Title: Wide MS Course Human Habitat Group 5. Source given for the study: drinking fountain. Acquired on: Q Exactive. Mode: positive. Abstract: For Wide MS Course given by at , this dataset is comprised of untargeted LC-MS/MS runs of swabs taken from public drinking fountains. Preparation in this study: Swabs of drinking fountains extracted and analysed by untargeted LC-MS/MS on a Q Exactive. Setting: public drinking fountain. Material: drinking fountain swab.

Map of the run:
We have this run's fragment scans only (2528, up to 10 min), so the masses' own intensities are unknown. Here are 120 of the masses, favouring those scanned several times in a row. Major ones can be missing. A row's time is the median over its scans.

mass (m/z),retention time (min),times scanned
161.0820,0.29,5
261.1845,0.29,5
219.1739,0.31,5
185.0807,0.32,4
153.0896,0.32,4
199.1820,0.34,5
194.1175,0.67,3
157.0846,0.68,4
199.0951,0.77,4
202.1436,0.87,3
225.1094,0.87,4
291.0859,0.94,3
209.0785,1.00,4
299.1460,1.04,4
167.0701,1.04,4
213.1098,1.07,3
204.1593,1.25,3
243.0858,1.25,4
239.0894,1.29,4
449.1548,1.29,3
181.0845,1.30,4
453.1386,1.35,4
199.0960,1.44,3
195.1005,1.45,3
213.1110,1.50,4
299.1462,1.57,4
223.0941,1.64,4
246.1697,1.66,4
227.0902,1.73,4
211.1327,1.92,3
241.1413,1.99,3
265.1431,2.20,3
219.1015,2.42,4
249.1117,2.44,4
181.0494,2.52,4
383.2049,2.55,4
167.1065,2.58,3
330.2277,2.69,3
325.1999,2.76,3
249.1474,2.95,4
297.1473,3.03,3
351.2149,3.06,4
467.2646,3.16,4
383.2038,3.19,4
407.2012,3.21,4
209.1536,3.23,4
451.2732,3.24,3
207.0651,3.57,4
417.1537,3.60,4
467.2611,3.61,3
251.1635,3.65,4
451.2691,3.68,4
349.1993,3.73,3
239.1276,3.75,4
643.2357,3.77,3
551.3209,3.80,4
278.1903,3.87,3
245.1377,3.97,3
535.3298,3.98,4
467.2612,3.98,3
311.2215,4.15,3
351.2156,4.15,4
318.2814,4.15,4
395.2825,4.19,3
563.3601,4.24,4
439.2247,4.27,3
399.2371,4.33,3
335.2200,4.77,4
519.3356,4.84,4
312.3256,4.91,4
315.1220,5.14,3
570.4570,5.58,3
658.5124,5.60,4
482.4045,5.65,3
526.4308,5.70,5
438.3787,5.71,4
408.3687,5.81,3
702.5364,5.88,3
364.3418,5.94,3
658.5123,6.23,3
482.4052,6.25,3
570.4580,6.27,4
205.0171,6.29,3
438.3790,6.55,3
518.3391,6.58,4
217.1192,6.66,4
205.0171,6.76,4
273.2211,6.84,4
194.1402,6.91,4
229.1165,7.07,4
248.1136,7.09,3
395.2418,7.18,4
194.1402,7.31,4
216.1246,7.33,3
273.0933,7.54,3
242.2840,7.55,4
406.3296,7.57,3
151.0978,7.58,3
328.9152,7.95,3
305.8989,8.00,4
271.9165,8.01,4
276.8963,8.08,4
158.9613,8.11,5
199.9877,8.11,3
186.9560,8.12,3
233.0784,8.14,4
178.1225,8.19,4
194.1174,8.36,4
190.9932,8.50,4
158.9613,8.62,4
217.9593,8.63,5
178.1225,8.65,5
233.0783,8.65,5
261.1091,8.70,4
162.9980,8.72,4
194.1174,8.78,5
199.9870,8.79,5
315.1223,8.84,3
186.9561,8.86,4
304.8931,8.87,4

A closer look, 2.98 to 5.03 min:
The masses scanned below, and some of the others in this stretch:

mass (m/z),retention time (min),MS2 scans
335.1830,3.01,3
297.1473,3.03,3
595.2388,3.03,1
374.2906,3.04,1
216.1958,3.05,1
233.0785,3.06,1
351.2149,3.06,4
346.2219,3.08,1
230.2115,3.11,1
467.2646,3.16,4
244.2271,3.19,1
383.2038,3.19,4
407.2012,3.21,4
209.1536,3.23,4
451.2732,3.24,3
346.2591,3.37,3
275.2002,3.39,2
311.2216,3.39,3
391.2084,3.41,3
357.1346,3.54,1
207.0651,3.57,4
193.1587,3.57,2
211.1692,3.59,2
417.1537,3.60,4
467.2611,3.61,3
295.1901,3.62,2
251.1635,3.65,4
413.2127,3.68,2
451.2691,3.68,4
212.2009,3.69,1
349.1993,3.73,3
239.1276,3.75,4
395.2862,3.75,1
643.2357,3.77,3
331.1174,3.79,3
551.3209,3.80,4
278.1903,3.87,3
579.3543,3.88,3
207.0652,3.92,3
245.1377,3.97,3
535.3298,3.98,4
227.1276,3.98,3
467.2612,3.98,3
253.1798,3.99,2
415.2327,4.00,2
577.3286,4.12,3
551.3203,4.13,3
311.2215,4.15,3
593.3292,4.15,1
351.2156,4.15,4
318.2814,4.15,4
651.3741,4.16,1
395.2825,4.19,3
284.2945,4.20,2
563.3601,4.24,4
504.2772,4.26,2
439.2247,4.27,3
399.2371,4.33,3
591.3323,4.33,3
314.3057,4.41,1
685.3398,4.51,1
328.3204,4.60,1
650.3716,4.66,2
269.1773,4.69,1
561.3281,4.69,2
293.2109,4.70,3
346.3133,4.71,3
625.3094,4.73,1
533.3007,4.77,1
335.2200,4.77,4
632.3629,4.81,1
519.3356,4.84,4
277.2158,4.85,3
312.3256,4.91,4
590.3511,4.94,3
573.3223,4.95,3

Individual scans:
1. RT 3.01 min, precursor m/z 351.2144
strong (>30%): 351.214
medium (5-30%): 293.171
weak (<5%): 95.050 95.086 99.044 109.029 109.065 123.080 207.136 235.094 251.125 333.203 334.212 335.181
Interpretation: Likely formula C18H32O5 ([M+Na]+, ion C18H32NaO5+). This scan alone may not settle the call.
Assigned peaks: 351.214 C18H32NaO5+ precursor | 333.203 C18H30NaO4+ loss of H2O | 293.171 C15H26NaO4+ loss of C3H6O | 251.125 C12H20NaO4+ | 235.094 C11H16NaO4+ | 207.136 C11H20NaO2+ | 109.065 C7H9O+ | 109.029 C6H5O2+ | 99.044 C5H7O2+ | 95.086 C7H11+ | 95.050 C6H7O+
Possible structures for C18H32O5 [M+Na]+ (probability): 12-(5-ethyloxolan-2-yl)-7,12-dihydroxydodec-9-enoic acid, CCC1CCC(C(O)CC=CCC(O)CCCCCC(=O)O)O1 0.11 | CCC(O)C1CC(O)C(CC=CCCCCCCCC(=O)O)O1 0.04 | other 0.85

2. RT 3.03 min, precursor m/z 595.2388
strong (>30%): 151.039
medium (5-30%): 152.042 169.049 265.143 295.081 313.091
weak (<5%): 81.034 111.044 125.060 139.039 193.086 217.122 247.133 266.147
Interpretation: Tentative composition C29H39O13+.
Assigned peaks: 313.091 C14H17O8+ | 295.081 C14H15O7+ | 265.143 C15H21O4+ | 247.133 C15H19O3+ | 193.086 C11H13O3+ | 169.049 C8H9O4+ | 151.039 C8H7O3+ | 111.044 C6H7O2+

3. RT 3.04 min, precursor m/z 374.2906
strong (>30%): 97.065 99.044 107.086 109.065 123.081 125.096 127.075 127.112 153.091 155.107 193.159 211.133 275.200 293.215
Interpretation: Small ions: 155.107 C9H15O2+, 127.112 C8H15O+, 127.075 C7H11O2+, 109.065 C7H9O+, 107.086 C8H11+, 99.044 C5H7O2+, 97.065 C6H9O+. Tentative formulas, best first: C20H40NO5+ 0.50.

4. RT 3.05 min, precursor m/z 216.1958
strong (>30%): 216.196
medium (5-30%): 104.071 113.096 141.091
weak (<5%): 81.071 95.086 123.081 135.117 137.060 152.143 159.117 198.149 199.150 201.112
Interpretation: Tentative composition C12H26NO2+.
Assigned peaks: 216.196 C12H26NO2+ precursor | 152.143 C10H18N+ | 135.117 C10H15+ | 113.096 C7H13O+ | 104.071 C4H10NO2+ | 95.086 C7H11+ | 81.071 C6H9+

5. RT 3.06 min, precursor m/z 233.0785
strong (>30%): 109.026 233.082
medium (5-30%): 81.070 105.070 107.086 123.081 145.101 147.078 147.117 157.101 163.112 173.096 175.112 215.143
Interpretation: Neutral losses: C3H2O3 to 147.078. Small ions: 107.086 C8H11+, 105.070 C8H9+, 81.070 C6H9+.

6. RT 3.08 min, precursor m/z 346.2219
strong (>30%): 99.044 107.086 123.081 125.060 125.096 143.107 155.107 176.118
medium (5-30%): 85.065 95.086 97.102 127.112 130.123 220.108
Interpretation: Tentative composition C17H32NO6+.
Assigned peaks: 155.107 C9H15O2+ | 143.107 C8H15O2+ | 127.112 C8H15O+ | 125.060 C7H9O2+ | 107.086 C8H11+ | 99.044 C5H7O2+ | 97.102 C7H13+ | 95.086 C7H11+ | 85.065 C5H9O+

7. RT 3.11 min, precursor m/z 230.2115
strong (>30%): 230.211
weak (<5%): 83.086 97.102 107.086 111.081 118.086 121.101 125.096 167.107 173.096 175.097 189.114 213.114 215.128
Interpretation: Tentative composition C13H28NO2+.

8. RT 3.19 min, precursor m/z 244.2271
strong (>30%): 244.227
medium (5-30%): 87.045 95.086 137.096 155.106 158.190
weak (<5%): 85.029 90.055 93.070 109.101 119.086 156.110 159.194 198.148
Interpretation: Ion formula C14H30NO2+; adduct and structure open.
Assigned peaks: 244.227 C14H30NO2+ precursor | 158.190 C10H24N+ loss of C4H6O2 | 119.086 C9H11+ | 109.101 C8H13+ | 95.086 C7H11+ | 93.070 C7H9+ | 90.055 C3H8NO2+ | 87.045 C4H7O2+ | 85.029 C4H5O2+

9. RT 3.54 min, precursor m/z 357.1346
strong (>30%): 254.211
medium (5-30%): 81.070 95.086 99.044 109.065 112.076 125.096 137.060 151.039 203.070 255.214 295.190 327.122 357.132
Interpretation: Small ions: 112.076 C6H10NO+, 109.065 C7H9O+, 99.044 C5H7O2+, 95.086 C7H11+, 81.070 C6H9+.

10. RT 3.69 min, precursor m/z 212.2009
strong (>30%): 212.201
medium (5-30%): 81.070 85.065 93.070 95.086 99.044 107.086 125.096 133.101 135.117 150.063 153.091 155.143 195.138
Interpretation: Likely formula C13H25NO ([M+H]+, ion C13H26NO+).
Assigned peaks: 212.201 C13H26NO+ precursor | 155.143 C10H19O+ loss of C3H7N | 135.117 C10H15+ | 107.086 C8H11+ | 95.086 C7H11+ | 93.070 C7H9+ | 85.065 C5H9O+ | 81.070 C6H9+

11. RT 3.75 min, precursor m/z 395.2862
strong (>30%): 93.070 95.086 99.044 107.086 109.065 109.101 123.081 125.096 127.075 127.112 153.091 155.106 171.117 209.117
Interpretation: Small ions: 171.117 C13H15+, 155.106 C9H15O2+, 127.112 C8H15O+, 127.075 C7H11O2+, 109.101 C8H13+, 109.065 C7H9O+, 107.086 C8H11+, 99.044 C5H7O2+, 95.086 C7H11+, 93.070 C7H9+.

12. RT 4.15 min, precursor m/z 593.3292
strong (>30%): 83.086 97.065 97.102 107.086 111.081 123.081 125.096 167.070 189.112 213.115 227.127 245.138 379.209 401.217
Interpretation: Small ions: 111.081 C7H11O+, 107.086 C8H11+, 97.102 C7H13+, 97.065 C6H9O+, 83.086 C6H11+. Tentative formulas, best first: C30H50NaO10+ 0.11.

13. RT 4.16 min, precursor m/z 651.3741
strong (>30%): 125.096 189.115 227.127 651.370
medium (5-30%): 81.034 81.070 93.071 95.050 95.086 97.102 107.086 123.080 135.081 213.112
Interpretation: Small ions: 107.086 C8H11+, 97.102 C7H13+, 95.086 C7H11+, 95.050 C6H7O+, 81.070 C6H9+, 81.034 C5H5O+.

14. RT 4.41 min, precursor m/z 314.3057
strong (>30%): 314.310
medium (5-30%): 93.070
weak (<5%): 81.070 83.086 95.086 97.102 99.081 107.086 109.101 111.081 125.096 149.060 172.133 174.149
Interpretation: Tentative formulas, best first: C19H40NO2+ 0.75. Top candidate: [M+H]+ of C19H39NO2. Under C19H40NO2+: assigned product ions: 174.149 C9H20NO2+, 172.133 C9H18NO2+, 111.081 C7H11O+, 109.101 C8H13+, 107.086 C8H11+, 99.081 C6H11O+, 97.102 C7H13+, 95.086 C7H11+, 93.070 C7H9+, 83.086 C6H11+, 81.070 C6H9+.

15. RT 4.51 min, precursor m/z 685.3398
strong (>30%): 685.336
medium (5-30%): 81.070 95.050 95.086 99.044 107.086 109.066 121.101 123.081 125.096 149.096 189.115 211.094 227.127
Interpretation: Small ions: 149.096 C10H13O+, 107.086 C8H11+, 99.044 C5H7O2+, 95.086 C7H11+, 95.050 C6H7O+, 81.070 C6H9+.

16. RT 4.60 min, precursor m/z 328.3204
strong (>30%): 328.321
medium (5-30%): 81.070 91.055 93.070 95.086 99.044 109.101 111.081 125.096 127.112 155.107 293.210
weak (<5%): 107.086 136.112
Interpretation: Tentative composition C20H42NO2+. This scan alone may not settle the call.
Assigned peaks: 328.321 C20H42NO2+ precursor | 155.107 C9H15O2+ | 136.112 C9H14N+ | 127.112 C8H15O+ | 111.081 C7H11O+ | 109.101 C8H13+ | 107.086 C8H11+ | 99.044 C5H7O2+ | 95.086 C7H11+ | 93.070 C7H9+ | 91.055 C7H7+ | 81.070 C6H9+

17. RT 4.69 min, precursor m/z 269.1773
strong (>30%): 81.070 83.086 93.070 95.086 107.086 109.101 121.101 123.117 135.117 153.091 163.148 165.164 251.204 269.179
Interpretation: Small ions: 165.164 C12H21+, 163.148 C12H19+, 135.117 C10H15+, 123.117 C9H15+, 109.101 C8H13+, 107.086 C8H11+, 95.086 C7H11+, 93.070 C7H9+, 83.086 C6H11+, 81.070 C6H9+.

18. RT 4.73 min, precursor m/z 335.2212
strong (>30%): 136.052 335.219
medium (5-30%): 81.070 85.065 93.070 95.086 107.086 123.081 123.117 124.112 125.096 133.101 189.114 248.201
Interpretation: Small ions: 133.101 C10H13+, 124.112 C8H14N+, 123.117 C9H15+, 107.086 C8H11+, 95.086 C7H11+, 93.070 C7H9+, 85.065 C5H9O+, 81.070 C6H9+.

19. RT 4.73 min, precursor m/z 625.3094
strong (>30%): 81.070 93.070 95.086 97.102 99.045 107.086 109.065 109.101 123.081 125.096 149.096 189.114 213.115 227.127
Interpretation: Small ions: 149.096 C10H13O+, 109.101 C8H13+, 109.065 C7H9O+, 107.086 C8H11+, 99.045 C5H7O2+, 97.102 C7H13+, 95.086 C7H11+, 93.070 C7H9+, 81.070 C6H9+.

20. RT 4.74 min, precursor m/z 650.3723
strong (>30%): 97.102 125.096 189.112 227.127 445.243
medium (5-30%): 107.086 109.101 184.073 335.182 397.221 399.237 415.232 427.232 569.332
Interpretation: Tentative composition C31H56NO13+.
Assigned peaks: 569.332 C30H49O10+ | 445.243 C22H37O9+ | 427.232 C22H35O8+ | 415.232 C21H35O8+ | 399.237 C21H35O7+ | 397.221 C21H33O7+ | 227.127 C12H19O4+ | 189.112 C9H17O4+ | 109.101 C8H13+ | 107.086 C8H11+ | 97.102 C7H13+

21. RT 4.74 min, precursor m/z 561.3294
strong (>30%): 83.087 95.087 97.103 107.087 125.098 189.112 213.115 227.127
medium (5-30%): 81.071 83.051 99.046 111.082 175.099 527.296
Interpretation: Tentative composition C28H49O11+. This scan alone may not settle the call.

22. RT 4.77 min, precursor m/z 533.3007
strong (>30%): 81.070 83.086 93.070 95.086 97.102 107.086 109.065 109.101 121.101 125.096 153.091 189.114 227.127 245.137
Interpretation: Tentative formulas, best first: C32H41N2O5+ 0.52. Top candidate: [M+H]+ of C32H40N2O5. Under C32H41N2O5+: fragment formulas: 245.137 C12H21O5+, 227.127 C12H19O4+, 153.091 C9H13O2+, 109.101 C8H13+, 109.065 C7H9O+, 107.086 C8H11+, 97.102 C7H13+, 95.086 C7H11+, 93.070 C7H9+, 83.086 C6H11+, 81.070 C6H9+.

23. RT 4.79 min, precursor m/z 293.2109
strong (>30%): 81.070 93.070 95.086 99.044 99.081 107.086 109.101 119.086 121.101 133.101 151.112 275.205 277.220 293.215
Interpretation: Small ions: 151.112 C10H15O+, 133.101 C10H13+, 119.086 C9H11+, 109.101 C8H13+, 107.086 C8H11+, 99.081 C6H11O+, 99.044 C5H7O2+, 95.086 C7H11+, 93.070 C7H9+, 81.070 C6H9+.

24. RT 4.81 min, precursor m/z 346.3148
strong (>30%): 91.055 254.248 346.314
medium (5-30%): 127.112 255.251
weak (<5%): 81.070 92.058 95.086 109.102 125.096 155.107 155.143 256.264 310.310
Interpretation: Small ions: 127.112 C8H15O+, 109.102 C8H13+, 95.086 C7H11+, 91.055 C7H7+, 81.070 C6H9+.

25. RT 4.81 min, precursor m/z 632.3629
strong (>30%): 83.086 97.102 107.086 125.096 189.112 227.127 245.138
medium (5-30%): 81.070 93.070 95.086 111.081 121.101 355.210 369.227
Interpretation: Tentative composition C29H55NNaO12+. This ion alone may not settle the call.
Assigned peaks: 369.227 C20H33O6+ | 245.138 C12H21O5+ | 227.127 C12H19O4+ | 189.112 C9H17O4+ | 111.081 C7H11O+ | 107.086 C8H11+ | 97.102 C7H13+ | 95.086 C7H11+ | 93.070 C7H9+ | 83.086 C6H11+ | 81.070 C6H9+

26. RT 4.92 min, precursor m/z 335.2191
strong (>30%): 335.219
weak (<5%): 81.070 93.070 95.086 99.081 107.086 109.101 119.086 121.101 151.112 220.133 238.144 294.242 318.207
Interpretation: Tentatively the lipid FA 18:2;O2 (C18H32O4, [M+Na]+).
Assigned peaks: 335.219 C18H32NaO4+ precursor | 151.112 C10H15O+ | 119.086 C9H11+ | 109.101 C8H13+ | 107.086 C8H11+ | 99.081 C6H11O+ | 95.086 C7H11+ | 93.070 C7H9+ | 81.070 C6H9+

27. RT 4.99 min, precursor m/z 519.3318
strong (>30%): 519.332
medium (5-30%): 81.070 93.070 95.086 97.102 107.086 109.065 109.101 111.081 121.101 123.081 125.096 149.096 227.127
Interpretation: Ion formula C30H47O7+; adduct and structure open. This scan alone may not settle the call.
Assigned peaks: 519.332 C30H47O7+ precursor | 227.127 C12H19O4+ | 149.096 C10H13O+ | 111.081 C7H11O+ | 109.101 C8H13+ | 109.065 C7H9O+ | 107.086 C8H11+ | 97.102 C7H13+ | 95.086 C7H11+ | 93.070 C7H9+ | 81.070 C6H9+
Possible structures for C30H46O7 [M+H]+ (probability): Cucurbitacin F, CC(C)(O)C=CC(=O)C(C)(O)C1C(O)CC2(C)C3CC=C4C(CC(O)C(O)C4(C)C)C3(C)C(=O)CC12C 0.22 | Saponaceolide A, C=C1CCC(CCC2CCC3(OC2)OC2(O)CCC3(C)OC2(C)C)C(C)(C)C1CC=C1C(=O)OCC1O 0.04 | other 0.74

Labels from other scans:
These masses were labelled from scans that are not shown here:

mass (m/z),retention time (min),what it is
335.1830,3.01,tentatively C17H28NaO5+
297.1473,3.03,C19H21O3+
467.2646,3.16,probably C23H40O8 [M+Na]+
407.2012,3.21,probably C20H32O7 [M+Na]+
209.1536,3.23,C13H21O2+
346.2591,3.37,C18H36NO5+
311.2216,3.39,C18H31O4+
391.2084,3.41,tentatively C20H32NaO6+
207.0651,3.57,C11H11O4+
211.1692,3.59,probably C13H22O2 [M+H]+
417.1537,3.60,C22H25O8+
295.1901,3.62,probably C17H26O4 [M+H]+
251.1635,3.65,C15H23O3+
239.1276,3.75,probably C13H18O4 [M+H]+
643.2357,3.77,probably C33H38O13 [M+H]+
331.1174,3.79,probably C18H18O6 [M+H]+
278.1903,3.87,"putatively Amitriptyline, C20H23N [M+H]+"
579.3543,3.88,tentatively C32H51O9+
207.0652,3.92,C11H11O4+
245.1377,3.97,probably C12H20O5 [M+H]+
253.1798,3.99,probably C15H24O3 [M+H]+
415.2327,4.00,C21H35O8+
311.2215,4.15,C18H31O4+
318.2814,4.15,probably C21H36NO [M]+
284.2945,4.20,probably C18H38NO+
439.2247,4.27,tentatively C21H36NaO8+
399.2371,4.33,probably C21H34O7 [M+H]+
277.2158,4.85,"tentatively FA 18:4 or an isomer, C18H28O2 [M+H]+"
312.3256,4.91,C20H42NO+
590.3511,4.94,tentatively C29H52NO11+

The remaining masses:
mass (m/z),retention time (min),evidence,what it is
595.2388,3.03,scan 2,tentatively C29H39O13+
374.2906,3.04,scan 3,unlabelled
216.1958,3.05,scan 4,tentatively C12H26NO2+
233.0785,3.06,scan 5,unlabelled
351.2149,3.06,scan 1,probably C18H32O5 [M+Na]+
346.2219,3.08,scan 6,tentatively C17H32NO6+
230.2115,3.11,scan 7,tentatively C13H28NO2+
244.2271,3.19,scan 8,C14H30NO2+
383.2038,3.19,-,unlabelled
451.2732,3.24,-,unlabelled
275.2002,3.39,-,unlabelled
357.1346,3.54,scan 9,unlabelled
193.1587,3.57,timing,probably [M+H-H2O]+ of the molecule that gives 211.1692 (C13H22O2)
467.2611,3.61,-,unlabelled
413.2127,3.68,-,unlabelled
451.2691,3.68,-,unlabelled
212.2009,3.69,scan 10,probably C13H25NO [M+H]+
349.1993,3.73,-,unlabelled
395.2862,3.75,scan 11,unlabelled
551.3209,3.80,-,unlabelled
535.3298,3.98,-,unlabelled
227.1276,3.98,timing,probably [M+H-H2O]+ of the molecule that gives 245.1377 (C12H20O5)
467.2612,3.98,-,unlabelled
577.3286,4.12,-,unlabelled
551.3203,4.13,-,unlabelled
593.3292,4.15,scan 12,unlabelled
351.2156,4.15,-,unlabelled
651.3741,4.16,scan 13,unlabelled
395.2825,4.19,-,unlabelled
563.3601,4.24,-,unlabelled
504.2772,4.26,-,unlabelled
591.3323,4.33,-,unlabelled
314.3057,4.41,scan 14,unlabelled
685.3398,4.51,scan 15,unlabelled
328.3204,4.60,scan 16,tentatively C20H42NO2+
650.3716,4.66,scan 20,tentatively C31H56NO13+
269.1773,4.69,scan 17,unlabelled
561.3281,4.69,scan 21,tentatively C28H49O11+
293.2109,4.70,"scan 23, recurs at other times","unlabelled (perhaps background, or a peak's tail)"
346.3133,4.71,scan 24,unlabelled
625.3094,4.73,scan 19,unlabelled
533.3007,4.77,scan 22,unlabelled
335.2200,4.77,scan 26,"tentatively FA 18:2;O2, C18H32O4 [M+Na]+"
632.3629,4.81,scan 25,tentatively C29H55NNaO12+
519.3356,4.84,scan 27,probably C30H47O7+
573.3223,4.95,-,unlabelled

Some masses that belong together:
- At 3.59 min, 2 masses probably come from one molecule, C13H22O2: 211.1692 [M+H]+ and 193.1587 [M+H-H2O]+.
- At 3.97 min, 2 masses probably come from one molecule, C12H20O5: 245.1377 [M+H]+ and 227.1276 [M+H-H2O]+.